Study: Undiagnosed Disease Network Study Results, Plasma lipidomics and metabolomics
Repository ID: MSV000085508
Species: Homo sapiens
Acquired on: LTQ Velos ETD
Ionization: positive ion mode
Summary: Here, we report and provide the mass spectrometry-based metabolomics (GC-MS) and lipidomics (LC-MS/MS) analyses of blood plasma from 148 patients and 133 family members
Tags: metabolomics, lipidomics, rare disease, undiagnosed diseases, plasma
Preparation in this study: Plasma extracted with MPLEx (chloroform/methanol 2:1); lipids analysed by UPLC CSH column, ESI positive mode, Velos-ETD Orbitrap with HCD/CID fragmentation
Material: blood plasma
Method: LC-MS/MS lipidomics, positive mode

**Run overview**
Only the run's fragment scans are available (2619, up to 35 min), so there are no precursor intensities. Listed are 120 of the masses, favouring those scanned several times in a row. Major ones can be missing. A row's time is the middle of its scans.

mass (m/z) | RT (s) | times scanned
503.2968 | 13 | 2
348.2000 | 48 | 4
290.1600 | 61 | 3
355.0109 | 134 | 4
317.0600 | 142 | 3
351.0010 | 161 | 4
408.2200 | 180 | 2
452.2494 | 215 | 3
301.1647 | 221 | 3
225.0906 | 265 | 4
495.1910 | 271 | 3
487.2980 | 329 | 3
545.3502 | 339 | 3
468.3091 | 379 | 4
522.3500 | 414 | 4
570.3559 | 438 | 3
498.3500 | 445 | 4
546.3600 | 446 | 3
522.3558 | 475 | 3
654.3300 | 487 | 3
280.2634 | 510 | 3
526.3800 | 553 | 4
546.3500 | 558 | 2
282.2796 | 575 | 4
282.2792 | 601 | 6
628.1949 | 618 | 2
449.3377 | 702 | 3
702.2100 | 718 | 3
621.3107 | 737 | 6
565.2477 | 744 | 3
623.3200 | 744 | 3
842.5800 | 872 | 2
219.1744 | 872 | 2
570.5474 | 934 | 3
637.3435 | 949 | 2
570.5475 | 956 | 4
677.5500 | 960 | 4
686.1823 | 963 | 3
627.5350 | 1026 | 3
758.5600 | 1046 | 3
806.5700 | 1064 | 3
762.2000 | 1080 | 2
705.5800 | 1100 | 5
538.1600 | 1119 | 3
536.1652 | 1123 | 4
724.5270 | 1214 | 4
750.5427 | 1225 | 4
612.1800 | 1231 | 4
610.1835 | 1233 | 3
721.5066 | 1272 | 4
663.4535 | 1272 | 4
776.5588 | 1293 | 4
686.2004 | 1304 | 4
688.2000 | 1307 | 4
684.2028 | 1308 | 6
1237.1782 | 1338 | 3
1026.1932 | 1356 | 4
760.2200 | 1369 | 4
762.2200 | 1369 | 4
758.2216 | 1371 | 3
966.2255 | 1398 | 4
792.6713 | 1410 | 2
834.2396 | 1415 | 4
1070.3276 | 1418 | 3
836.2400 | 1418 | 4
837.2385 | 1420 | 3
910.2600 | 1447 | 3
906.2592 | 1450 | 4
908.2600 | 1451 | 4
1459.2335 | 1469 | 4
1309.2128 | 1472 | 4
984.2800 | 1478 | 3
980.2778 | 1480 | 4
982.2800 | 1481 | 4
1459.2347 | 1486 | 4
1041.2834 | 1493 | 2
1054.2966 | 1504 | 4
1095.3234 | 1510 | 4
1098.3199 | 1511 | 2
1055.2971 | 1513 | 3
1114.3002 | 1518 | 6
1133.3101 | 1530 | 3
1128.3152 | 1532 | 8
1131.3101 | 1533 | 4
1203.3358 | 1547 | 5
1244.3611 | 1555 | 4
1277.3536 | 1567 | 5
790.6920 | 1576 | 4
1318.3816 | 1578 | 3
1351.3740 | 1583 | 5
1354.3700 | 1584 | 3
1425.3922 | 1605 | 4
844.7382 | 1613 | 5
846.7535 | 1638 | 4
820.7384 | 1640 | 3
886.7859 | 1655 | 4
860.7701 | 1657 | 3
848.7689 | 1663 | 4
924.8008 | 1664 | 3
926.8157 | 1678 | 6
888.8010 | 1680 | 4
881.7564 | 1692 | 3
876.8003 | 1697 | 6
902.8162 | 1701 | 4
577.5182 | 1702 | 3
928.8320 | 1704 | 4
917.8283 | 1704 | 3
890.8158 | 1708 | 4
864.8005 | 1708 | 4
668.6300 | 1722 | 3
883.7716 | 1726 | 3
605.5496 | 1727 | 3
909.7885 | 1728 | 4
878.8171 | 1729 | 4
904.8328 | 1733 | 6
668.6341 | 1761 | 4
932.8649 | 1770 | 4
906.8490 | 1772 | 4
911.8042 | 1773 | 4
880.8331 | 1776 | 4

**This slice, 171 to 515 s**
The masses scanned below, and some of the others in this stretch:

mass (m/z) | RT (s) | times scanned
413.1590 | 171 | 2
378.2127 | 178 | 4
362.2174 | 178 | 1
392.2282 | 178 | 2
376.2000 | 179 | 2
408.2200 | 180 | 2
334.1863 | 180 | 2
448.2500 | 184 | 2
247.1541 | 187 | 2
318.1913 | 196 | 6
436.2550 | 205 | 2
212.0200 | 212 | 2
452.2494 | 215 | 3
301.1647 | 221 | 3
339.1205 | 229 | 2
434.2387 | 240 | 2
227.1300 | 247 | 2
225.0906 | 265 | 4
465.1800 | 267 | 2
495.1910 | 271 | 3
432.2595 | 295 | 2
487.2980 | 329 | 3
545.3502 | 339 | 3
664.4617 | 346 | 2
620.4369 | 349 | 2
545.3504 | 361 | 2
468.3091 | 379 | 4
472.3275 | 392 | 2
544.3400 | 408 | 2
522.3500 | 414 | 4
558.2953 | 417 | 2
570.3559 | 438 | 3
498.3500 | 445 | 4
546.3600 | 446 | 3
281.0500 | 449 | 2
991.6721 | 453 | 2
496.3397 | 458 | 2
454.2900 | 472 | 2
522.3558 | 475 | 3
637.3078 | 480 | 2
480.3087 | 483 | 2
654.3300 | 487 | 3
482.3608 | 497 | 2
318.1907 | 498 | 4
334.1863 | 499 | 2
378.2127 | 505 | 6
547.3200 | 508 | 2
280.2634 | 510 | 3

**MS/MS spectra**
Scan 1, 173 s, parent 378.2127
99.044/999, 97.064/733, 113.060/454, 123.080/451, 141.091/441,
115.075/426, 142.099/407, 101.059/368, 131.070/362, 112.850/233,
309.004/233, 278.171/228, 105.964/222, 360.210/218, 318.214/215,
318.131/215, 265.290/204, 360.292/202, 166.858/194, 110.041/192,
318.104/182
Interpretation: Formula candidates: C17H32NO8+, score 0.29; C18H36NO3S2+, score 0.08. By mass alone: 113.060 C6H9O2+.

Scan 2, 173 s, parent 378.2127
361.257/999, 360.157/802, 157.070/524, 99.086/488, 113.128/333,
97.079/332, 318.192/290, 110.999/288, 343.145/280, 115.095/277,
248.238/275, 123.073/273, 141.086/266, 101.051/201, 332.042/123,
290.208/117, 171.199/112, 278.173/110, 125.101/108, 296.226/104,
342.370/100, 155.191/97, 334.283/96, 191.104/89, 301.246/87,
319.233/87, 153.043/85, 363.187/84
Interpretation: Precursor loses C2H4O2 to 318.192.

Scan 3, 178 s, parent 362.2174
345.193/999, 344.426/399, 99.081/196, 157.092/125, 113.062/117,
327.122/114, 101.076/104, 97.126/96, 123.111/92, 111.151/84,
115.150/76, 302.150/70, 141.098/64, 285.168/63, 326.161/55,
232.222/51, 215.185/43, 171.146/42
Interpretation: Composition C17H32NO7+; not identified further. A better scan would help confirm this.

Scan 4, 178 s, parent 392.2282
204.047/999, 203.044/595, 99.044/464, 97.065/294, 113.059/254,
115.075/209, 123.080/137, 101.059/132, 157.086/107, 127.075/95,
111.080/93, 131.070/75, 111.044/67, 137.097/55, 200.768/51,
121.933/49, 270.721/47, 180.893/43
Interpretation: Tentative composition C19H30N5O4+. A better scan would help confirm this.
Peak formulas, by exact mass: 203.044 C8H5N5O2+• | 157.086 C8H13O3+ | 131.070 C6H11O3+ | 127.075 C7H11O2+ | 123.080 C8H11O+ | 115.075 C6H11O2+ | 113.059 C6H9O2+ | 111.080 C7H11O+ | 111.044 C6H7O2+ | 101.059 C5H9O2+ | 99.044 C5H7O2+ | 97.065 C6H9O+

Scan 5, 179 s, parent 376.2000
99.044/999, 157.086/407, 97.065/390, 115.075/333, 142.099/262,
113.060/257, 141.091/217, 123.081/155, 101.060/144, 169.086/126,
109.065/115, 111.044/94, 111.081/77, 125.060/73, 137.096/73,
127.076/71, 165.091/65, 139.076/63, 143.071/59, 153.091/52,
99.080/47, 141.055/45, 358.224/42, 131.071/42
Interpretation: By mass alone: 157.086 C8H13O3+, 143.071 C7H11O3+, 141.091 C8H13O2+, 139.076 C8H11O2+, 137.096 C9H13O+, 127.076 C7H11O2+, 125.060 C7H9O2+, 123.081 C8H11O+, 111.081 C7H11O+, 109.065 C7H9O+.

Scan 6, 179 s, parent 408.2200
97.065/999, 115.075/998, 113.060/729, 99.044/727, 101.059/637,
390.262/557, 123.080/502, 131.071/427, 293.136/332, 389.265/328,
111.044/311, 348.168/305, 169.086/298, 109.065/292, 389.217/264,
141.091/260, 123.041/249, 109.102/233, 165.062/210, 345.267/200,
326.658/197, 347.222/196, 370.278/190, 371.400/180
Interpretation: Formula candidates: C22H34NO4S+, score 0.49. By mass alone: 141.091 C8H13O2+, 131.071 C6H11O3+, 111.044 C6H7O2+, 109.065 C7H9O+.

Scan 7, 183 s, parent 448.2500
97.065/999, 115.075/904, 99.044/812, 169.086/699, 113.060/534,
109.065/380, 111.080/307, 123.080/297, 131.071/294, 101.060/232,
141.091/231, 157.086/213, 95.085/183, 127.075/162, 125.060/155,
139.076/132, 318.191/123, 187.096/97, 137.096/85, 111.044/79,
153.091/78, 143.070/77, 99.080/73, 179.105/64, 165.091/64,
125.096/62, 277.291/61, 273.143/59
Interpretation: Formula candidates: C25H38NO4S+, score 0.16; C28H34NO4+, score 0.12. By mass alone: 157.086 C8H13O3+, 141.091 C8H13O2+, 131.071 C6H11O3+, 111.044 C6H7O2+, 109.065 C7H9O+, 101.060 C5H9O2+, 95.085 C7H11+.

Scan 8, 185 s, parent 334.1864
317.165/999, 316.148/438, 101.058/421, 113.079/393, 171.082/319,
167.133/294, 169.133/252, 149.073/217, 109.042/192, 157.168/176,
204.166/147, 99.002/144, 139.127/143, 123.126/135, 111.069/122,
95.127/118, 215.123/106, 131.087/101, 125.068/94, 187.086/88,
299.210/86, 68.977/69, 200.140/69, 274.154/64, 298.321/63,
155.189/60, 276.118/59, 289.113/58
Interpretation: Composition C15H28NO7+; not identified further. A better scan would help confirm this. Much of the strong signal is not assigned to this ion.

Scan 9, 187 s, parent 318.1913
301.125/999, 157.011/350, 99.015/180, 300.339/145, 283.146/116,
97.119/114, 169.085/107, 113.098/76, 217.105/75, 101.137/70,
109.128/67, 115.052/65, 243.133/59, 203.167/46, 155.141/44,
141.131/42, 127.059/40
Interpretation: Composition C15H28NO6+; not identified further. A better scan would help confirm this. Much of the strong signal is not assigned to this ion.

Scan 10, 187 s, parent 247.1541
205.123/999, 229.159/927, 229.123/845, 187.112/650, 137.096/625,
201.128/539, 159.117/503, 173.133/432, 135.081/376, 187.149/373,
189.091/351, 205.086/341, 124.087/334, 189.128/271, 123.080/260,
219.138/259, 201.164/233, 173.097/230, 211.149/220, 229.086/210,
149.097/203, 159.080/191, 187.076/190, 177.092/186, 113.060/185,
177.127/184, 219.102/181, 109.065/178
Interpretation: Tentative composition C12H23O5+. This spectrum alone may not be enough to confirm it.

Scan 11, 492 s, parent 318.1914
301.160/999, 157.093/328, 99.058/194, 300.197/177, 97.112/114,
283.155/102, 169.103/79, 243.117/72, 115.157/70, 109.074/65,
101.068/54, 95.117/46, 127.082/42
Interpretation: Composition C15H28NO6+; not identified further. A better scan would help confirm this.

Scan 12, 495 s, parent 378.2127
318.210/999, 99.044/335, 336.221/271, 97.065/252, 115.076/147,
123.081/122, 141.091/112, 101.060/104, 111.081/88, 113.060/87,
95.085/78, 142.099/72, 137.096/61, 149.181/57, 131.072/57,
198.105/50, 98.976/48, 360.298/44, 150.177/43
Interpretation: Tentative composition C17H32NO8+. A better scan would help confirm this.

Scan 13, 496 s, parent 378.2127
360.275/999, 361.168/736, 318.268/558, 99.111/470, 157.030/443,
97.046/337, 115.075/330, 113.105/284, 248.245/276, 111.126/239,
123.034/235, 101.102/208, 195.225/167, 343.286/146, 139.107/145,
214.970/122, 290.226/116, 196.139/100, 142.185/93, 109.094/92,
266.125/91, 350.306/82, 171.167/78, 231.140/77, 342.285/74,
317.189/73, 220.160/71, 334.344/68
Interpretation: Tentative composition C17H32NO8+. A better scan would help confirm this.

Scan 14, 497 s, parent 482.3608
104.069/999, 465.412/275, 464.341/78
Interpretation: Composition C24H53NO6P+; not identified further. A better scan would help confirm this.

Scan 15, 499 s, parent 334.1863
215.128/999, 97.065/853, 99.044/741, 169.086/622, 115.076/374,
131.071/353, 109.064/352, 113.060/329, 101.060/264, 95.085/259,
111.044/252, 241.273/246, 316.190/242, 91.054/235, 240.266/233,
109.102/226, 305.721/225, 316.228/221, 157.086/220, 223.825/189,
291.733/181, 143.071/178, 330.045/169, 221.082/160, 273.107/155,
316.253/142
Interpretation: Tentative composition C15H28NO7+. This spectrum alone may not be enough to confirm it.
Peak formulas, by exact mass: 215.128 C11H19O4+ | 169.086 C9H13O3+ | 157.086 C8H13O3+ | 143.071 C7H11O3+ | 131.071 C6H11O3+ | 115.076 C6H11O2+ | 113.060 C6H9O2+ | 111.044 C6H7O2+ | 109.102 C8H13+ | 109.064 C7H9O+ | 101.060 C5H9O2+ | 99.044 C5H7O2+ | 97.065 C6H9O+ | 95.085 C7H11+ | 91.054 C7H7+

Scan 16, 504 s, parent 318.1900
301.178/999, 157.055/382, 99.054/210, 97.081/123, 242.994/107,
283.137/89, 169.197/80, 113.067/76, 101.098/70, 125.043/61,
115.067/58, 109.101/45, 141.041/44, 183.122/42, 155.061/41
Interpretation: Composition C15H28NO6+; not identified further. A better scan would help confirm this. Much of the strong signal is not assigned to this ion.

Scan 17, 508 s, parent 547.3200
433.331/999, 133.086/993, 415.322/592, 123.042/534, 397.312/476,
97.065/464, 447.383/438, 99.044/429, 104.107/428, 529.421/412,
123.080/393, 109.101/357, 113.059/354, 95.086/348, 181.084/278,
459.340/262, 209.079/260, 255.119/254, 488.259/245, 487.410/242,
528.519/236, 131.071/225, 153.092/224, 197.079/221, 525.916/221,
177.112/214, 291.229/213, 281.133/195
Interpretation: By mass alone: 153.092 C9H13O2+, 109.101 C8H13+, 104.107 C5H14NO+, 95.086 C7H11+. Possible markers: 104.107 (choline).

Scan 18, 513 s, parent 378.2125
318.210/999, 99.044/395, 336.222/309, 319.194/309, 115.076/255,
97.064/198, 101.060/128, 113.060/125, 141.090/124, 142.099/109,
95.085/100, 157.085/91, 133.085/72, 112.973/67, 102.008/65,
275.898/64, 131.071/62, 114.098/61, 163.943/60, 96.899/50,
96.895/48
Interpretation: By mass alone: 131.071 C6H11O3+, 115.076 C6H11O2+, 113.060 C6H9O2+, 95.085 C7H11+.

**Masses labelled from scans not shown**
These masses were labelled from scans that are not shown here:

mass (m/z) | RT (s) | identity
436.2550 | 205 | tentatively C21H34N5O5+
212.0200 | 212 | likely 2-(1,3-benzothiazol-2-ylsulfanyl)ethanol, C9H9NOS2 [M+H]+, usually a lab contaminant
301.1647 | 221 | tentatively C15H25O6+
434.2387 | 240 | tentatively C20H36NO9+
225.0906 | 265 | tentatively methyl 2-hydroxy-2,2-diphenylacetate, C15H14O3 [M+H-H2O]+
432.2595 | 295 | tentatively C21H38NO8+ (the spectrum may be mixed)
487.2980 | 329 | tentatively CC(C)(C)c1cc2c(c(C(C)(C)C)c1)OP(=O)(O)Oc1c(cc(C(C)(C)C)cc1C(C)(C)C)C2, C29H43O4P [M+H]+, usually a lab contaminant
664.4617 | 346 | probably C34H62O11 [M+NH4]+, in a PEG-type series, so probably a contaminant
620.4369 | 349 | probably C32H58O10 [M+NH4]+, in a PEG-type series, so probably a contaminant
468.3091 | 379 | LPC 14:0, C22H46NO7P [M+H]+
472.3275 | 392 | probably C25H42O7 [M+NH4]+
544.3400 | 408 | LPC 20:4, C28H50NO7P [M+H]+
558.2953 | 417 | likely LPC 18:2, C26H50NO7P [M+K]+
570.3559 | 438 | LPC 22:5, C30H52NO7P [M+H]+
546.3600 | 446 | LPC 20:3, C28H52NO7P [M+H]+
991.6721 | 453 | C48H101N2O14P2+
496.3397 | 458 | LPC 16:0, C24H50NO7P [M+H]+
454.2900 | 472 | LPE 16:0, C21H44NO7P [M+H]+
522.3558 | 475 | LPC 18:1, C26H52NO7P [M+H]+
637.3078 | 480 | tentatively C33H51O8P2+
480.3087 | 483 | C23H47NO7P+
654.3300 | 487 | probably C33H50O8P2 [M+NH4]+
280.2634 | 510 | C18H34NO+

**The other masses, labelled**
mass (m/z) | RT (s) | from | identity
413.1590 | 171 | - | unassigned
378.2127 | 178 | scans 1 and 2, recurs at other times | unassigned (perhaps background, or a peak's tail)
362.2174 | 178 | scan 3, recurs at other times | probably C17H32NO7+ (perhaps background, or a peak's tail)
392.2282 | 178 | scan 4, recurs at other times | tentatively C19H30N5O4+ (perhaps background, or a peak's tail)
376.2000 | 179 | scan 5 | unassigned
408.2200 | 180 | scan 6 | unassigned
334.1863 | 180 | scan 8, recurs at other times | probably C15H28NO7+ (the spectrum may be mixed) (perhaps background, or a peak's tail)
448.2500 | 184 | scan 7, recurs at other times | unassigned (perhaps background, or a peak's tail)
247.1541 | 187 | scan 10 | tentatively C12H23O5+
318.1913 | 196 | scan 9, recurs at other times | probably C15H28NO6+ (the spectrum may be mixed) (perhaps background, or a peak's tail)
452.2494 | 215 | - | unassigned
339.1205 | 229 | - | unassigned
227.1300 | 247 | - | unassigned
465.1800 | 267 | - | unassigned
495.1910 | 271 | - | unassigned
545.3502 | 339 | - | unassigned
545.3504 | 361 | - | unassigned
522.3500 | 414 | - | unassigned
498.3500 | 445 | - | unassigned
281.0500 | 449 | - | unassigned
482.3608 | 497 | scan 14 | probably C24H53NO6P+
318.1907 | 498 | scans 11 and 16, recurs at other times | probably C15H28NO6+ (perhaps background, or a peak's tail)
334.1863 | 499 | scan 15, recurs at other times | tentatively C15H28NO7+ (perhaps background, or a peak's tail)
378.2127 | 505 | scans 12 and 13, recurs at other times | tentatively C17H32NO8+ (perhaps background, or a peak's tail)
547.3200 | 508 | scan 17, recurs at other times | unassigned (perhaps background, or a peak's tail)